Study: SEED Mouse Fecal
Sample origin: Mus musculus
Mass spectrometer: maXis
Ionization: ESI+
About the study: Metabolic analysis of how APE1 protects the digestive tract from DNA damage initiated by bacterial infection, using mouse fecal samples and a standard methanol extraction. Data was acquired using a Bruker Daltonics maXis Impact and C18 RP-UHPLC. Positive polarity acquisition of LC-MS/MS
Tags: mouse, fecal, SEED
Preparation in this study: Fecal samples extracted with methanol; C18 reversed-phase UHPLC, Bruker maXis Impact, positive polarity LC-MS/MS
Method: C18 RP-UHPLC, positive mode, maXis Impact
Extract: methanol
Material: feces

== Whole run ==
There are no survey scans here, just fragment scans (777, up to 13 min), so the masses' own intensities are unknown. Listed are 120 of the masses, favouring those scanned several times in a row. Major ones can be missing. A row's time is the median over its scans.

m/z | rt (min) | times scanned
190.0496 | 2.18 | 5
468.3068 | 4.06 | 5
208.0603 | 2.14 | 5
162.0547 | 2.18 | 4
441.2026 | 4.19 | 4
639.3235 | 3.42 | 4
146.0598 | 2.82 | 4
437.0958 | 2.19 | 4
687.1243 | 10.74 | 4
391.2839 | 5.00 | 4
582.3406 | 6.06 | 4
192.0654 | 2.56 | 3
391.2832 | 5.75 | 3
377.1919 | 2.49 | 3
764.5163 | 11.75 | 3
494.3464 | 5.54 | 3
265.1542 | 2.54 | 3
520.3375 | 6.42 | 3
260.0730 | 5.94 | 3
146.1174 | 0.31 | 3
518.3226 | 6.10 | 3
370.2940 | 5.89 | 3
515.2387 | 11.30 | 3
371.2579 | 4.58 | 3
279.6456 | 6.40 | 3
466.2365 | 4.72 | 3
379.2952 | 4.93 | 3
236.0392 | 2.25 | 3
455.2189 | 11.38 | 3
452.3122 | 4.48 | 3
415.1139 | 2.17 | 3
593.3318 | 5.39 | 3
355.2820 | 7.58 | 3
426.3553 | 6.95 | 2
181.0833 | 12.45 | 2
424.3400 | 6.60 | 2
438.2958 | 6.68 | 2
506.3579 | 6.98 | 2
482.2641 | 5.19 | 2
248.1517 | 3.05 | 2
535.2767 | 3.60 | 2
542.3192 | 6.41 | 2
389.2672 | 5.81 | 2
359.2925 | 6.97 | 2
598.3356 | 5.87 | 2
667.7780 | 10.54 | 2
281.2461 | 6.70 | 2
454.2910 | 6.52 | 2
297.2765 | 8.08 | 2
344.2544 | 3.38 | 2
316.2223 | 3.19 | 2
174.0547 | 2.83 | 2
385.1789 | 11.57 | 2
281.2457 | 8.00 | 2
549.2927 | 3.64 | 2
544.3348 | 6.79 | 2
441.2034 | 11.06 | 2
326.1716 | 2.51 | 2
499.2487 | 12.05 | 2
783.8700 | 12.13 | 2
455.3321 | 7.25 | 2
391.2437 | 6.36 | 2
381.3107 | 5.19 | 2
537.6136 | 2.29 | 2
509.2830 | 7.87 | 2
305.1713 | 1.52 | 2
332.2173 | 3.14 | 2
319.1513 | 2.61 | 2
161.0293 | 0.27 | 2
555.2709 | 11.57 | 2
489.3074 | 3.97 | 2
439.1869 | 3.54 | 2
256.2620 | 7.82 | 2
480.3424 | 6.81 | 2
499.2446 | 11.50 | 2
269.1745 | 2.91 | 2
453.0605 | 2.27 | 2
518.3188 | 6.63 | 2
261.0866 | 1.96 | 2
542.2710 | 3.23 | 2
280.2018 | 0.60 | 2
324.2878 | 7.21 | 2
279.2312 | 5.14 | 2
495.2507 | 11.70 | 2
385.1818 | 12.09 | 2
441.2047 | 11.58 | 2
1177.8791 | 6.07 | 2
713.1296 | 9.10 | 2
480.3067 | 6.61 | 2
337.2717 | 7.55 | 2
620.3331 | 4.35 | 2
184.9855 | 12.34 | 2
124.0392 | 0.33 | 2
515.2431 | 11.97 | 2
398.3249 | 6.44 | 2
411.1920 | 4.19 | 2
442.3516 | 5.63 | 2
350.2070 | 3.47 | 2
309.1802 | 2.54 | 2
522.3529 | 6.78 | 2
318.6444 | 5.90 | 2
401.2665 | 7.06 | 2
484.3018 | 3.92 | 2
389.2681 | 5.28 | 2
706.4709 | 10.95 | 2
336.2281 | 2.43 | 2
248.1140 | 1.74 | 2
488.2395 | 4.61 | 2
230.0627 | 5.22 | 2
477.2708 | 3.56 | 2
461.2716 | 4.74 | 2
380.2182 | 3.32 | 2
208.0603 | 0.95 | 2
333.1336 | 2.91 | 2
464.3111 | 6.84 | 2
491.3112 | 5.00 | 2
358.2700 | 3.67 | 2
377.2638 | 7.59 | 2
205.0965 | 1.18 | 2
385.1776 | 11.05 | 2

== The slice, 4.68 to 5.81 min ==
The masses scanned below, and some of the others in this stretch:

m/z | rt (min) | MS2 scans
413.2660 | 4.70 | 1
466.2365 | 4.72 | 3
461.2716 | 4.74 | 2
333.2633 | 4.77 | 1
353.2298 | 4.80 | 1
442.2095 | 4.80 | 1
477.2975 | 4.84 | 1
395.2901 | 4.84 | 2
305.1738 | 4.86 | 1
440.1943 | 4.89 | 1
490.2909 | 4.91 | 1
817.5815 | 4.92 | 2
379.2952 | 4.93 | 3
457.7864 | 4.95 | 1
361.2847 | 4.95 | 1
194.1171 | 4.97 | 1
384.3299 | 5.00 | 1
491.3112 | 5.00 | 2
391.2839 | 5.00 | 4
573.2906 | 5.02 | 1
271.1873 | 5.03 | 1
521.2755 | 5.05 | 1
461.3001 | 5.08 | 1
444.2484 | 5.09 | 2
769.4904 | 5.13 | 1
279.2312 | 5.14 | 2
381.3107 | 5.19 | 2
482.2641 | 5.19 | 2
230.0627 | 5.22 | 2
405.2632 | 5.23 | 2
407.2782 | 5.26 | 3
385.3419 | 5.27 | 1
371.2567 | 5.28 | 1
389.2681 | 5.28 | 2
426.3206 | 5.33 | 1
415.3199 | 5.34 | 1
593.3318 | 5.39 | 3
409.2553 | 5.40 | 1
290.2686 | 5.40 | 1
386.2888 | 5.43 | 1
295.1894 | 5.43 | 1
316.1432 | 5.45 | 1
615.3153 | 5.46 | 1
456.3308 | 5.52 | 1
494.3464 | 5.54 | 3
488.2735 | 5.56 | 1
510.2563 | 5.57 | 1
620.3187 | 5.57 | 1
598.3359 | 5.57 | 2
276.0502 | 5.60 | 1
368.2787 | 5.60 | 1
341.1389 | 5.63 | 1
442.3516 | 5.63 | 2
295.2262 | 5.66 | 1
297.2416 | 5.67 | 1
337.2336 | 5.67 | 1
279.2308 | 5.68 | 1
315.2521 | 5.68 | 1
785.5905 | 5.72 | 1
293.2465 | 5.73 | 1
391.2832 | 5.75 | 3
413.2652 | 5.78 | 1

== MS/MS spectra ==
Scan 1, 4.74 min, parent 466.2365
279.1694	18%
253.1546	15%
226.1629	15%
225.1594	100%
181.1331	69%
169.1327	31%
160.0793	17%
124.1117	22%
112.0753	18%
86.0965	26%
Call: C23H36N3O5S+; most likely C23H35N3O5S as [M+H]+. No structure assigned.
Annotated peaks: m/z 279.1694 C15H23N2O3+; m/z 225.1594 C12H21N2O2+; m/z 181.1331 C10H17N2O+; m/z 169.1327 C9H17N2O+; m/z 160.0793 C7H14NOS+; m/z 124.1117 C8H14N+; m/z 112.0753 C6H10NO+; m/z 86.0965 C5H12N+

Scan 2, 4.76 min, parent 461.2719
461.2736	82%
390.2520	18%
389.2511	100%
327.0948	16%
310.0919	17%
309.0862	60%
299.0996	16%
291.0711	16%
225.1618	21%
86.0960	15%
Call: Low-mass fragments fit 86.0960 C5H12N+. No formula scored well. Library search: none.

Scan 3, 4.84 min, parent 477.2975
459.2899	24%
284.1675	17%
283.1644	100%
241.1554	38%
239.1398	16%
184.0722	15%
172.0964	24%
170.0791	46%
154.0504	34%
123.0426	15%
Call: Losses from the precursor: H2O to 459.2899. Ranked ion formulas (unconfirmed): C23H45N2O6S+ 0.18. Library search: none.

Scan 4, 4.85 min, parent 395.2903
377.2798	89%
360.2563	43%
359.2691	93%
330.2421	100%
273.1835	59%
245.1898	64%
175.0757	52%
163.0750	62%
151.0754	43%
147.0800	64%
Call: C22H39N2O4+; most likely C22H38N2O4 as [M+H]+. No structure assigned. A better scan would help confirm this.
Annotated peaks: m/z 377.2798 C22H37N2O3+; m/z 359.2691 C22H35N2O2+; m/z 330.2421 C21H32NO2+; m/z 245.1898 C17H25O+; m/z 175.0757 C11H11O2+; m/z 163.0750 C10H11O2+; m/z 151.0754 C9H11O2+; m/z 147.0800 C10H11O+

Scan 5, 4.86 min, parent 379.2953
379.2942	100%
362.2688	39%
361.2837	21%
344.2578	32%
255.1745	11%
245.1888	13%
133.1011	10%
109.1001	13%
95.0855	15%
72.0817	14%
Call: Composition C22H39N2O3+; not identified further.
Annotated peaks: m/z 379.2942 precursor; m/z 362.2688 C22H36NO3+; m/z 361.2837 C22H37N2O2+; m/z 344.2578 C22H34NO2+; m/z 245.1888 C17H25O+; m/z 133.1011 C10H13+; m/z 109.1001 C8H13+; m/z 95.0855 C7H11+; m/z 72.0817 C4H10N+

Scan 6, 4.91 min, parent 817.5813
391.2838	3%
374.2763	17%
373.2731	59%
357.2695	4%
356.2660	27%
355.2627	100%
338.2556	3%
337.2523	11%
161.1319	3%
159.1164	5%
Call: Composition C48H81O10+; not identified further.
Annotated peaks: m/z 373.2731 C24H37O3+; m/z 355.2627 C24H35O2+; m/z 337.2523 C24H33O+; m/z 159.1164 C12H15+

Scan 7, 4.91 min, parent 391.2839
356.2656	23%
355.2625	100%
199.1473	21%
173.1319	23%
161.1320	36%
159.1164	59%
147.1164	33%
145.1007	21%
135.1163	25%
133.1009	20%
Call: C24H39O4+; most likely C24H38O4 as [M+H]+. No structure assigned.
Annotated peaks: m/z 355.2625 C24H35O2+; m/z 199.1473 C15H19+; m/z 173.1319 C13H17+; m/z 161.1320 C12H17+; m/z 159.1164 C12H15+; m/z 147.1164 C11H15+; m/z 145.1007 C11H13+; m/z 135.1163 C10H15+; m/z 133.1009 C10H13+
Possible structures (probability): CC(CCC(=O)O)C1CCC2C3CC(=O)C4CC(O)CCC4(C)C3CCC12C as [M+H]+ 0.16; 3beta,7beta-Dihydroxychol-5-en-24-oic Acid, CC(CCC(=O)O)C1CCC2C3C(O)C=C4CC(O)CCC4(C)C3CCC12C as [M+H]+ 0.06; Muricholic acid, CC(CCC(=O)O)C1CCC2C3C(O)C(O)C4CC(O)CCC4(C)C3CCC12C as [M+H-H2O]+ 0.04; 12alpha-hydroxy-3-oxo-5beta-cholan-24-oate, CC(CCC(=O)O)C1CCC2C3CCC4CC(=O)CCC4(C)C3CC(O)C12C as [M+H]+ 0.04; something else 0.70

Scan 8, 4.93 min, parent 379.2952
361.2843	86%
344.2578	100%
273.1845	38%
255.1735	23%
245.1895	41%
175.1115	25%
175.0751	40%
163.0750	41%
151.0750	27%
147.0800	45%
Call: Tentative composition C22H39N2O3+.
Annotated peaks: m/z 361.2843 C22H37N2O2+; m/z 344.2578 C22H34NO2+; m/z 245.1895 C17H25O+; m/z 175.1115 C12H15O+; m/z 175.0751 C11H11O2+; m/z 163.0750 C10H11O2+; m/z 151.0750 C9H11O2+; m/z 147.0800 C10H11O+

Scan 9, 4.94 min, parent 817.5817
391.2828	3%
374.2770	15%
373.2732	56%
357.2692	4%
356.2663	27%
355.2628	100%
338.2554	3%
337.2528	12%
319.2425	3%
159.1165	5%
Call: Composition C48H81O10+; not identified further.
Annotated peaks: m/z 373.2732 C24H37O3+; m/z 355.2628 C24H35O2+; m/z 337.2528 C24H33O+; m/z 159.1165 C12H15+

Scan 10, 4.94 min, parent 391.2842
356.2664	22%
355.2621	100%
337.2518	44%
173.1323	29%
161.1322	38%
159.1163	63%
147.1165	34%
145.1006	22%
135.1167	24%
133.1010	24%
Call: C24H39O4+; most likely C24H38O4 as [M+H]+. No structure assigned.
Annotated peaks: m/z 355.2621 C24H35O2+; m/z 337.2518 C24H33O+; m/z 173.1323 C13H17+; m/z 161.1322 C12H17+; m/z 159.1163 C12H15+; m/z 147.1165 C11H15+; m/z 145.1006 C11H13+; m/z 135.1167 C10H15+; m/z 133.1010 C10H13+
Possible structures (probability): CC(CCC(=O)O)C1CCC2C3CC(=O)C4CC(O)CCC4(C)C3CCC12C as [M+H]+ 0.16; 3beta,7beta-Dihydroxychol-5-en-24-oic Acid, CC(CCC(=O)O)C1CCC2C3C(O)C=C4CC(O)CCC4(C)C3CCC12C as [M+H]+ 0.06; Muricholic acid, CC(CCC(=O)O)C1CCC2C3C(O)C(O)C4CC(O)CCC4(C)C3CCC12C as [M+H-H2O]+ 0.04; 12alpha-hydroxy-3-oxo-5beta-cholan-24-oate, CC(CCC(=O)O)C1CCC2C3CCC4CC(=O)CCC4(C)C3CC(O)C12C as [M+H]+ 0.04; something else 0.70

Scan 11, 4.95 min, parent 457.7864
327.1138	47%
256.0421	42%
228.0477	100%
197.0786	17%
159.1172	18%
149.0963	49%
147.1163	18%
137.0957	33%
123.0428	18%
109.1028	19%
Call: No formula scored well. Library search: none.

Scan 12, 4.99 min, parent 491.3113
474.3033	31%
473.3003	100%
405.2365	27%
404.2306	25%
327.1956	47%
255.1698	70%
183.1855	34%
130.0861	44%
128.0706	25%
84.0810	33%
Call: Tentative composition C27H43N2O6+. A better scan would help confirm this.
Annotated peaks: m/z 473.3003 C27H41N2O5+; m/z 327.1956 C21H27O3+; m/z 255.1698 C13H23N2O3+; m/z 183.1855 C11H23N2+; m/z 130.0861 C6H12NO2+; m/z 128.0706 C6H10NO2+; m/z 84.0810 C5H10N+

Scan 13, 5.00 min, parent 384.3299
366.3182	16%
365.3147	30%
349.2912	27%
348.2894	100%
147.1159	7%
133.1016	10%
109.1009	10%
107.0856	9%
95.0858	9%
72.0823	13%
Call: Tentative composition C22H43N2O3+. The selected precursor is its M+1 isotope peak.

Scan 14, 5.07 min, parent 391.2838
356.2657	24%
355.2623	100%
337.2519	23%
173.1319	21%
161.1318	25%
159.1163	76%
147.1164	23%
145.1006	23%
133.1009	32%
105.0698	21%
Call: C24H39O4+; most likely C24H38O4 as [M+H]+. No structure assigned.
Annotated peaks: m/z 355.2623 C24H35O2+; m/z 337.2519 C24H33O+; m/z 173.1319 C13H17+; m/z 161.1318 C12H17+; m/z 159.1163 C12H15+; m/z 147.1164 C11H15+; m/z 145.1006 C11H13+; m/z 133.1009 C10H13+; m/z 105.0698 C8H9+
Possible structures (probability): CC(CCC(=O)O)C1CCC2C3CC(=O)C4CC(O)CCC4(C)C3CCC12C as [M+H]+ 0.16; 3beta,7beta-Dihydroxychol-5-en-24-oic Acid, CC(CCC(=O)O)C1CCC2C3C(O)C=C4CC(O)CCC4(C)C3CCC12C as [M+H]+ 0.06; Muricholic acid, CC(CCC(=O)O)C1CCC2C3C(O)C(O)C4CC(O)CCC4(C)C3CCC12C as [M+H-H2O]+ 0.04; 12alpha-hydroxy-3-oxo-5beta-cholan-24-oate, CC(CCC(=O)O)C1CCC2C3CCC4CC(=O)CCC4(C)C3CC(O)C12C as [M+H]+ 0.04; something else 0.70

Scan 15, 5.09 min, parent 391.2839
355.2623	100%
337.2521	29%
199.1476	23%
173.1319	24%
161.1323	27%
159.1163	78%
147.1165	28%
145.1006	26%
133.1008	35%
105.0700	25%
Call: C24H39O4+; most likely C24H38O4 as [M+H]+. No structure assigned.
Annotated peaks: m/z 355.2623 C24H35O2+; m/z 337.2521 C24H33O+; m/z 199.1476 C15H19+; m/z 173.1319 C13H17+; m/z 161.1323 C12H17+; m/z 159.1163 C12H15+; m/z 147.1165 C11H15+; m/z 145.1006 C11H13+; m/z 133.1008 C10H13+; m/z 105.0700 C8H9+
Possible structures (probability): CC(CCC(=O)O)C1CCC2C3CC(=O)C4CC(O)CCC4(C)C3CCC12C as [M+H]+ 0.16; 3beta,7beta-Dihydroxychol-5-en-24-oic Acid, CC(CCC(=O)O)C1CCC2C3C(O)C=C4CC(O)CCC4(C)C3CCC12C as [M+H]+ 0.06; Muricholic acid, CC(CCC(=O)O)C1CCC2C3C(O)C(O)C4CC(O)CCC4(C)C3CCC12C as [M+H-H2O]+ 0.04; 12alpha-hydroxy-3-oxo-5beta-cholan-24-oate, CC(CCC(=O)O)C1CCC2C3CCC4CC(=O)CCC4(C)C3CC(O)C12C as [M+H]+ 0.04; something else 0.70

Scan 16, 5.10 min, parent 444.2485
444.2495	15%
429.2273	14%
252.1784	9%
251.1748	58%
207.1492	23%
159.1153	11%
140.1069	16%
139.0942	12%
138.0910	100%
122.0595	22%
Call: Ranked ion formulas (unconfirmed): C24H34N3O5+ 0.23. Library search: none.

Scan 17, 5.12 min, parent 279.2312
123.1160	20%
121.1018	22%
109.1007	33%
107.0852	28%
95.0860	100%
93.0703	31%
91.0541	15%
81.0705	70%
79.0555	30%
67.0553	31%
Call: Level 3: C18H30O2 | [M+H]+ | FA 18:3 or isomer.
Annotated peaks: m/z 123.1160 C9H15+; m/z 121.1018 C9H13+; m/z 109.1007 C8H13+; m/z 107.0852 C8H11+; m/z 95.0860 C7H11+; m/z 93.0703 C7H9+; m/z 81.0705 C6H9+; m/z 79.0555 C6H7+; m/z 67.0553 C5H7+

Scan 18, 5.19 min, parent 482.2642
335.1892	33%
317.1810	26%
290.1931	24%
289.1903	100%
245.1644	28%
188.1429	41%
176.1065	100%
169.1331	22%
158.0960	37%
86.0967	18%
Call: Low-mass fragments fit 86.0967 C5H12N+. Often a marker: 86.0967 (leucine or isoleucine immonium); isomers are possible. No formula scored well. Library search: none.

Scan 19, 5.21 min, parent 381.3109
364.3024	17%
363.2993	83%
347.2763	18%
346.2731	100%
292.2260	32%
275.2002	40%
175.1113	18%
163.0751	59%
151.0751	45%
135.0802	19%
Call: Tentative composition C22H41N2O3+.
Annotated peaks: m/z 363.2993 C22H39N2O2+; m/z 346.2731 C22H36NO2+; m/z 292.2260 C18H30NO2+; m/z 175.1113 C12H15O+; m/z 163.0751 C10H11O2+; m/z 151.0751 C9H11O2+; m/z 135.0802 C9H11O+

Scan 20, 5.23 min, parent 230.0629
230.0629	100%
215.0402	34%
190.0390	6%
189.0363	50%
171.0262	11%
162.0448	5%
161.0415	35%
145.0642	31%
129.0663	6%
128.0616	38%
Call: Composition C13H12NOS+; not identified further. A better scan would help confirm this.
Annotated peaks: m/z 230.0629 precursor; m/z 189.0363 C11H9OS+; m/z 171.0262 C11H7S+; m/z 161.0415 C10H9S+; m/z 145.0642 C10H9O+

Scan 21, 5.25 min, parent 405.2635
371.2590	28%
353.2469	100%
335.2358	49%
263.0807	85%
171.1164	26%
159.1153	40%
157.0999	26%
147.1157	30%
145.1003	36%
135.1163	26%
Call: Tentative composition C24H37O5+. A better scan would help confirm this.
Annotated peaks: m/z 171.1164 C13H15+; m/z 159.1153 C12H15+; m/z 157.0999 C12H13+; m/z 147.1157 C11H15+; m/z 145.1003 C11H13+; m/z 135.1163 C10H15+

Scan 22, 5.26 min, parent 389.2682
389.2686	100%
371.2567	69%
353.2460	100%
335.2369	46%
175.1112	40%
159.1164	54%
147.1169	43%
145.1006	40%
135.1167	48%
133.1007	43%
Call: Composition C24H37O4+; not identified further. Class: Steroids and steroid derivatives.
Annotated peaks: m/z 389.2686 precursor; m/z 371.2567 C24H35O3+; m/z 353.2460 C24H33O2+; m/z 335.2369 C24H31O+; m/z 175.1112 C12H15O+; m/z 159.1164 C12H15+; m/z 147.1169 C11H15+; m/z 145.1006 C11H13+; m/z 135.1167 C10H15+; m/z 133.1007 C10H13+

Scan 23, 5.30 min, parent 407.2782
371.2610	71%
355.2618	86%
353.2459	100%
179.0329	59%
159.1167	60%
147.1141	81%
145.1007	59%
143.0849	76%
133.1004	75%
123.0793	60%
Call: Tentative composition C24H39O5+.
Annotated peaks: m/z 371.2610 C24H35O3+; m/z 353.2459 C24H33O2+; m/z 179.0329 C9H7O4+; m/z 159.1167 C12H15+; m/z 145.1007 C11H13+; m/z 143.0849 C11H11+; m/z 133.1004 C10H13+; m/z 123.0793 C8H11O+

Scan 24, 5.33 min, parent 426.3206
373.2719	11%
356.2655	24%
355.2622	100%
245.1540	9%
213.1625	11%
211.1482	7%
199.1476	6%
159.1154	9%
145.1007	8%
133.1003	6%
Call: Tentative: cholic acid (C24H40O5, [M+NH4]+), CC(CCC(=O)O)C1CCC2C3C(O)CC4CC(O)CCC4(C)C3CC(O)C12C, or a close isomer.
Annotated peaks: m/z 373.2719 C24H37O3+; m/z 355.2622 C24H35O2+; m/z 213.1625 C16H21+; m/z 199.1476 C15H19+; m/z 159.1154 C12H15+; m/z 145.1007 C11H13+; m/z 133.1003 C10H13+

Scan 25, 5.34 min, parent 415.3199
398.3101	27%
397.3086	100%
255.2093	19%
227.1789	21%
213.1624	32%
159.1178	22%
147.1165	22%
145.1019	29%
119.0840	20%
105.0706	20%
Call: Level 2: trihydroxycholestanoic acid | C27H46O5 | [M+H-2H2O]+ | CC(CCCC(C)C1CCC2C3C(O)CC4CC(O)CCC4(C)C3CC(O)C12C)C(=O)O.
Annotated peaks: m/z 397.3086 C27H41O2+; m/z 255.2093 C19H27+; m/z 227.1789 C17H23+; m/z 213.1624 C16H21+; m/z 159.1178 C12H15+; m/z 147.1165 C11H15+; m/z 145.1019 C11H13+; m/z 119.0840 C9H11+; m/z 105.0706 C8H9+

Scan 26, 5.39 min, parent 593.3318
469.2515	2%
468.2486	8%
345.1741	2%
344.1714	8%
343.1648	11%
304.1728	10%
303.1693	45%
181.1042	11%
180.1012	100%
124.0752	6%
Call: Tentatively Urobilinogen, CCC1=C(C)C(Cc2[nH]c(Cc3[nH]c(CC4NC(=O)C(C)=C4CC)c(C)c3CCC(=O)O)c(CCC(=O)O)c2C)NC1=O (C33H44N4O6, [M+H]+).
Annotated peaks: m/z 303.1693 C17H23N2O3+; m/z 180.1012 C10H14NO2+; m/z 124.0752 C7H10NO+
Possible structures for C33H44N4O6 [M+H]+ (probability): Urobilinogen, CCC1=C(C)C(Cc2[nH]c(Cc3[nH]c(CC4NC(=O)C(C)=C4CC)c(C)c3CCC(=O)O)c(CCC(=O)O)c2C)NC1=O 0.65; CCC1=C(C)C(Cc2[nH]c(Cc3[nH]c(CC4NC(=O)C(CC)=C4C)c(C)c3CCC(=O)O)c(CCC(=O)O)c2C)NC1=O 0.06; something else 0.29

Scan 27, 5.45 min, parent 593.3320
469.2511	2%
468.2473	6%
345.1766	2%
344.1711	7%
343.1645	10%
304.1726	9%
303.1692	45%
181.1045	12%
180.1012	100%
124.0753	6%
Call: Tentatively Urobilinogen, CCC1=C(C)C(Cc2[nH]c(Cc3[nH]c(CC4NC(=O)C(C)=C4CC)c(C)c3CCC(=O)O)c(CCC(=O)O)c2C)NC1=O (C33H44N4O6, [M+H]+). Class: Tetrapyrroles and derivatives.
Annotated peaks: m/z 303.1692 C17H23N2O3+; m/z 180.1012 C10H14NO2+; m/z 124.0753 C7H10NO+
Possible structures for C33H44N4O6 [M+H]+ (probability): Urobilinogen, CCC1=C(C)C(Cc2[nH]c(Cc3[nH]c(CC4NC(=O)C(C)=C4CC)c(C)c3CCC(=O)O)c(CCC(=O)O)c2C)NC1=O 0.65; CCC1=C(C)C(Cc2[nH]c(Cc3[nH]c(CC4NC(=O)C(CC)=C4C)c(C)c3CCC(=O)O)c(CCC(=O)O)c2C)NC1=O 0.06; something else 0.29

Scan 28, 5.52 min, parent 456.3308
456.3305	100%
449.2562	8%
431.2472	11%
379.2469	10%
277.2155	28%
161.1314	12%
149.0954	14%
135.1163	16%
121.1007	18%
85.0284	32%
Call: Level 3: CAR 18:2;O2 | C25H45NO6 | [M+H]+. Only the carbons, unsaturation and extra oxygens of the chain are known.
Annotated peaks: m/z 456.3305 precursor; m/z 379.2469 C22H35O5+; m/z 277.2155 C18H29O2+; m/z 161.1314 C12H17+; m/z 149.0954 C10H13O+; m/z 135.1163 C10H15+; m/z 121.1007 C9H13+; m/z 85.0284 C4H5O2+

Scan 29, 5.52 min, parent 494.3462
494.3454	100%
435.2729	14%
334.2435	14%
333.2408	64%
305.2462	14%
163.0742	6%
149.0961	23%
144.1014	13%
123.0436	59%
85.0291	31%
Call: Lipid: CAR 21:4;O2 (C28H47NO6, [M+H]+).
Annotated peaks: m/z 494.3454 precursor; m/z 435.2729 C25H39O6+; m/z 333.2408 C21H33O3+; m/z 305.2462 C20H33O2+; m/z 163.0742 C10H11O2+; m/z 149.0961 C10H13O+; m/z 144.1014 C7H14NO2+; m/z 123.0436 C7H7O2+; m/z 85.0291 C4H5O2+

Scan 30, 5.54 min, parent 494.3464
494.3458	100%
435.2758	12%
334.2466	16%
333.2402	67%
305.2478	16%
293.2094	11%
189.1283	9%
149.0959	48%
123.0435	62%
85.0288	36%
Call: [M+H]+ of CAR 21:4;O2, C28H47NO6 (rule-based lipid annotation).
Annotated peaks: m/z 494.3458 precursor; m/z 435.2758 C25H39O6+; m/z 333.2402 C21H33O3+; m/z 305.2478 C20H33O2+; m/z 293.2094 C18H29O3+; m/z 189.1283 C13H17O+; m/z 149.0959 C10H13O+; m/z 123.0435 C7H7O2+; m/z 85.0288 C4H5O2+

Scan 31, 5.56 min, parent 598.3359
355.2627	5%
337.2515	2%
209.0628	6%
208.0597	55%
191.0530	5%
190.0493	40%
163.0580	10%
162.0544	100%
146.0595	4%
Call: Ranked ion formulas (unconfirmed): C34H48NO8+ 0.16; C27H53NO11P+ 0.13. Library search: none.

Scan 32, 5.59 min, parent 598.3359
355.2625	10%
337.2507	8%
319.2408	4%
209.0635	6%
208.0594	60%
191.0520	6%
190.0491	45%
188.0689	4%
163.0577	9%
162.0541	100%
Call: No formula scored well. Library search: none. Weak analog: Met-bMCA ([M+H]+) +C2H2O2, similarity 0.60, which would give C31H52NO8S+.

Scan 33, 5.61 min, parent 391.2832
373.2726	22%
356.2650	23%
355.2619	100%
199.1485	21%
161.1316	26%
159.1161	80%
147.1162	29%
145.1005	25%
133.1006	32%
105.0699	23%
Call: C24H39O4+; most likely C24H38O4 as [M+H]+. No structure assigned. Class: Steroids and steroid derivatives.
Annotated peaks: m/z 373.2726 C24H37O3+; m/z 355.2619 C24H35O2+; m/z 199.1485 C15H19+; m/z 161.1316 C12H17+; m/z 159.1161 C12H15+; m/z 147.1162 C11H15+; m/z 145.1005 C11H13+; m/z 133.1006 C10H13+; m/z 105.0699 C8H9+
Possible structures for C24H38O4 [M+H]+ (probability): CC(CCC(=O)O)C1CCC2C3CC(=O)C4CC(O)CCC4(C)C3CCC12C 0.09; 3beta,7beta-Dihydroxychol-5-en-24-oic Acid, CC(CCC(=O)O)C1CCC2C3C(O)C=C4CC(O)CCC4(C)C3CCC12C 0.05; something else 0.86

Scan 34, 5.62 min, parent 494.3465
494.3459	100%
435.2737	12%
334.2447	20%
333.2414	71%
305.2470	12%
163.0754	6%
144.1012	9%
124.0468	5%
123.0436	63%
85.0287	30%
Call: [M+H]+ of CAR 21:4;O2, C28H47NO6 (rule-based lipid annotation). The places of the oxygens and of any double bond are not determined.
Annotated peaks: m/z 494.3459 precursor; m/z 435.2737 C25H39O6+; m/z 333.2414 C21H33O3+; m/z 305.2470 C20H33O2+; m/z 163.0754 C10H11O2+; m/z 144.1012 C7H14NO2+; m/z 123.0436 C7H7O2+; m/z 85.0287 C4H5O2+

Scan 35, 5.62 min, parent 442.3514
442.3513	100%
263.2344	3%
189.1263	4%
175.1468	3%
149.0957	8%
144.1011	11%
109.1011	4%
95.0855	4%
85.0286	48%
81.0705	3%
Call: acylcarnitine; CAR 18:1;O; C25H47NO5; [M+H]+. The places of the oxygens and of any double bond are not determined.
Annotated peaks: m/z 442.3513 precursor; m/z 263.2344 C18H31O+; m/z 189.1263 C13H17O+; m/z 175.1468 C13H19+; m/z 149.0957 C10H13O+; m/z 144.1011 C7H14NO2+; m/z 109.1011 C8H13+; m/z 95.0855 C7H11+; m/z 85.0286 C4H5O2+; m/z 81.0705 C6H9+

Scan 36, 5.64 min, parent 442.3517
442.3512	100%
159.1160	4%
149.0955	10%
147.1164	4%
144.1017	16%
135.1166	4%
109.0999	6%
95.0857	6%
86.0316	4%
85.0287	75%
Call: Level 3: CAR 18:1;O | C25H47NO5 | [M+H]+. Only the carbons, unsaturation and extra oxygens of the chain are known.
Annotated peaks: m/z 442.3512 precursor; m/z 159.1160 C12H15+; m/z 149.0955 C10H13O+; m/z 147.1164 C11H15+; m/z 144.1017 C7H14NO2+; m/z 135.1166 C10H15+; m/z 109.0999 C8H13+; m/z 95.0857 C7H11+; m/z 85.0287 C4H5O2+

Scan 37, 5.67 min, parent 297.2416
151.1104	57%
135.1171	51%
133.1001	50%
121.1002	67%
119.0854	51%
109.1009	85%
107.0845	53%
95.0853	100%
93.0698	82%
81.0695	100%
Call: Composition C18H33O3+; not identified further.
Annotated peaks: m/z 151.1104 C10H15O+; m/z 135.1171 C10H15+; m/z 133.1001 C10H13+; m/z 121.1002 C9H13+; m/z 119.0854 C9H11+; m/z 109.1009 C8H13+; m/z 107.0845 C8H11+; m/z 95.0853 C7H11+; m/z 93.0698 C7H9+; m/z 81.0695 C6H9+

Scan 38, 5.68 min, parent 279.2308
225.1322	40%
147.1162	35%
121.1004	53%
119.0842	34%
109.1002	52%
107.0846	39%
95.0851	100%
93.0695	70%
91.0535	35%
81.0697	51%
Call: Composition C18H31O2+; not identified further.
Annotated peaks: m/z 147.1162 C11H15+; m/z 121.1004 C9H13+; m/z 119.0842 C9H11+; m/z 109.1002 C8H13+; m/z 107.0846 C8H11+; m/z 95.0851 C7H11+; m/z 93.0695 C7H9+; m/z 91.0535 C7H7+; m/z 81.0697 C6H9+

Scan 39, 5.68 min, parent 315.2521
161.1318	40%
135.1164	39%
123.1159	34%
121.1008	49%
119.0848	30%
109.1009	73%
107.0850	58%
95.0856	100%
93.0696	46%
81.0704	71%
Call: C18H35O4+; most likely C18H34O4 as [M+H]+. No structure assigned.
Annotated peaks: m/z 161.1318 C12H17+; m/z 135.1164 C10H15+; m/z 123.1159 C9H15+; m/z 121.1008 C9H13+; m/z 119.0848 C9H11+; m/z 109.1009 C8H13+; m/z 107.0850 C8H11+; m/z 95.0856 C7H11+; m/z 93.0696 C7H9+; m/z 81.0704 C6H9+

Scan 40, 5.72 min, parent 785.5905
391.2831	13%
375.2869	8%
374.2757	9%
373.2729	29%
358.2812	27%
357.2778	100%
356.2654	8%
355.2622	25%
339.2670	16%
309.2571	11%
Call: Composition C48H81O8+; not identified further.
Annotated peaks: m/z 391.2831 C24H39O4+; m/z 375.2869 C24H39O3+; m/z 373.2729 C24H37O3+; m/z 357.2778 C24H37O2+; m/z 355.2622 C24H35O2+; m/z 339.2670 C24H35O+; m/z 309.2571 C23H33+

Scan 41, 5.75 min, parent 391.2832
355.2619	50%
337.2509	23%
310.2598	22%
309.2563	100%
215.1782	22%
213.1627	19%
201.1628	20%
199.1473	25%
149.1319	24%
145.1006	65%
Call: 12-Ketolithocholic acid, C24H38O4, [M+H]+, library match (level 2). SMILES CC(CCC(=O)O)C1CCC2C3CCC4CC(O)CCC4(C)C3CC(=O)C12C.
Annotated peaks: m/z 355.2619 C24H35O2+; m/z 337.2509 C24H33O+; m/z 309.2563 C23H33+; m/z 215.1782 C16H23+; m/z 213.1627 C16H21+; m/z 201.1628 C15H21+; m/z 199.1473 C15H19+; m/z 149.1319 C11H17+; m/z 145.1006 C11H13+

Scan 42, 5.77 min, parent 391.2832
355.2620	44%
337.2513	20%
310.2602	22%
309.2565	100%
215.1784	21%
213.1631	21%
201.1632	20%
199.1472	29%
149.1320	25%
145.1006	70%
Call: 12-Ketolithocholic acid, C24H38O4, [M+H]+, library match (level 2). SMILES O=C1CC2C(CCC3CC(O)CCC32C)C2CCC(C(C)CCC(=O)O)C12C.
Annotated peaks: m/z 355.2620 C24H35O2+; m/z 337.2513 C24H33O+; m/z 309.2565 C23H33+; m/z 215.1784 C16H23+; m/z 213.1631 C16H21+; m/z 201.1632 C15H21+; m/z 199.1472 C15H19+; m/z 149.1320 C11H17+; m/z 145.1006 C11H13+

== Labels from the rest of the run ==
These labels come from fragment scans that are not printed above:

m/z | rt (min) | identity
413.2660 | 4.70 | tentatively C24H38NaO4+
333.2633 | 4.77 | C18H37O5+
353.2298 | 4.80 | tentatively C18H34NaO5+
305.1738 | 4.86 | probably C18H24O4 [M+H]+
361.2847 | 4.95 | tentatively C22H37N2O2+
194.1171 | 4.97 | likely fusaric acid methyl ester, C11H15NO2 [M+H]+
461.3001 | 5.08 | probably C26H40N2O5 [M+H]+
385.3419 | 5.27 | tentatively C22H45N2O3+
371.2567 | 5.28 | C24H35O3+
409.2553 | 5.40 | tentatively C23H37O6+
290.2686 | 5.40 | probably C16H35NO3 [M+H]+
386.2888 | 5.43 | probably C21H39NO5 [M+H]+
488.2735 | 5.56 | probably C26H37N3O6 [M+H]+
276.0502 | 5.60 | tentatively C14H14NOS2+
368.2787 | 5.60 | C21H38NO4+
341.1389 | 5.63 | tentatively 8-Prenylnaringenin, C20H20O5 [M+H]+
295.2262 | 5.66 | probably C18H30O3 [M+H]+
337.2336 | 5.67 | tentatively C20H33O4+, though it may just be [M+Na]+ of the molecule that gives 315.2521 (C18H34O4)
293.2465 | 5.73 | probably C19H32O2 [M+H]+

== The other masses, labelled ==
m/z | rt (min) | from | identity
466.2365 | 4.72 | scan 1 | probably C23H35N3O5S [M+H]+
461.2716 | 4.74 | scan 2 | no label
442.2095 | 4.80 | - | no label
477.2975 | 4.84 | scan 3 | no label
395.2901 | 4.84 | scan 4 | probably C22H38N2O4 [M+H]+
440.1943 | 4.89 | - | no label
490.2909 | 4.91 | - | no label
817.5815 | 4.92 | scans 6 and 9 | C48H81O10+
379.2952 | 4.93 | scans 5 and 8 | C22H39N2O3+
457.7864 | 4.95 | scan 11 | no label
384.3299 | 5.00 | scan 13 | perhaps an isotope peak of C22H43N2O3+
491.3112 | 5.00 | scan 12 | tentatively C27H43N2O6+
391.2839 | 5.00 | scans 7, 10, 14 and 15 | probably C24H38O4 [M+H]+
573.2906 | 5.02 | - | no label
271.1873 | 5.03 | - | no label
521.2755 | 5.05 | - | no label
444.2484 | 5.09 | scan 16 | no label
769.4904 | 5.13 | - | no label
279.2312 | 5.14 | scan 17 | tentatively FA 18:3 or an isomer, C18H30O2 [M+H]+
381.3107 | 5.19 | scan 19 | tentatively C22H41N2O3+
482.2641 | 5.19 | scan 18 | no label
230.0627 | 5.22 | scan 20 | probably C13H12NOS+
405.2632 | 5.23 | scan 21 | tentatively C24H37O5+
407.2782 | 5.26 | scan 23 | tentatively C24H39O5+
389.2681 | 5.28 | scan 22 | C24H37O4+
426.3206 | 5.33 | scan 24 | tentatively cholic acid or an isomer, C24H40O5 [M+NH4]+
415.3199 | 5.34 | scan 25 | putatively trihydroxycholestanoic acid, C27H46O5 [M+H-2H2O]+
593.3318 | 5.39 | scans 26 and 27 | tentatively Urobilinogen, C33H44N4O6 [M+H]+
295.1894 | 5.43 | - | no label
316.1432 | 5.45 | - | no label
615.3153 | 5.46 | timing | probably [M+Na]+ of the molecule that gives 593.3318 (tentatively Urobilinogen)
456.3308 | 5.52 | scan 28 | CAR 18:2;O2, C25H45NO6 [M+H]+
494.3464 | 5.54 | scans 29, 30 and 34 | CAR 21:4;O2, C28H47NO6 [M+H]+
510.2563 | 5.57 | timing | probably [M+Na]+ of the molecule that gives 488.2735 (C26H37N3O6)
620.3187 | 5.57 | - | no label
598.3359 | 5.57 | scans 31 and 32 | no label
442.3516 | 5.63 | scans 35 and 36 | CAR 18:1;O, C25H47NO5 [M+H]+
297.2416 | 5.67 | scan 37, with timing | probably [M+H-H2O]+ of the molecule that gives 315.2521 (C18H34O4)
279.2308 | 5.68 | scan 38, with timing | probably [M+H-2H2O]+ of the molecule that gives 315.2521 (C18H34O4)
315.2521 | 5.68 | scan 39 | probably C18H34O4 [M+H]+
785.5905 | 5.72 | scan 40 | C48H81O8+
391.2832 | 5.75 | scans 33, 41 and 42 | putatively 12-Ketolithocholic acid, C24H38O4 [M+H]+
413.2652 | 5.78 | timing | probably [M+Na]+ of the molecule that gives 391.2832 (putatively 12-Ketolithocholic acid)

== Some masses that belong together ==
- At 5.39 min, 2 masses probably come from one molecule, tentatively Urobilinogen (C33H44N4O6): 593.3318 [M+H]+ and 615.3153 [M+Na]+.
- At 5.56 min, 2 masses probably come from one molecule, C26H37N3O6: 488.2735 [M+H]+ and 510.2563 [M+Na]+.
- At 5.68 min, 3 masses probably come from one molecule, C18H34O4: 315.2521 [M+H]+, 297.2416 [M+H-H2O]+ and 279.2308 [M+H-2H2O]+.
- At 5.75 min, 2 masses probably come from one molecule, putatively 12-Ketolithocholic acid (C24H38O4): 391.2832 [M+H]+ and 413.2652 [M+Na]+.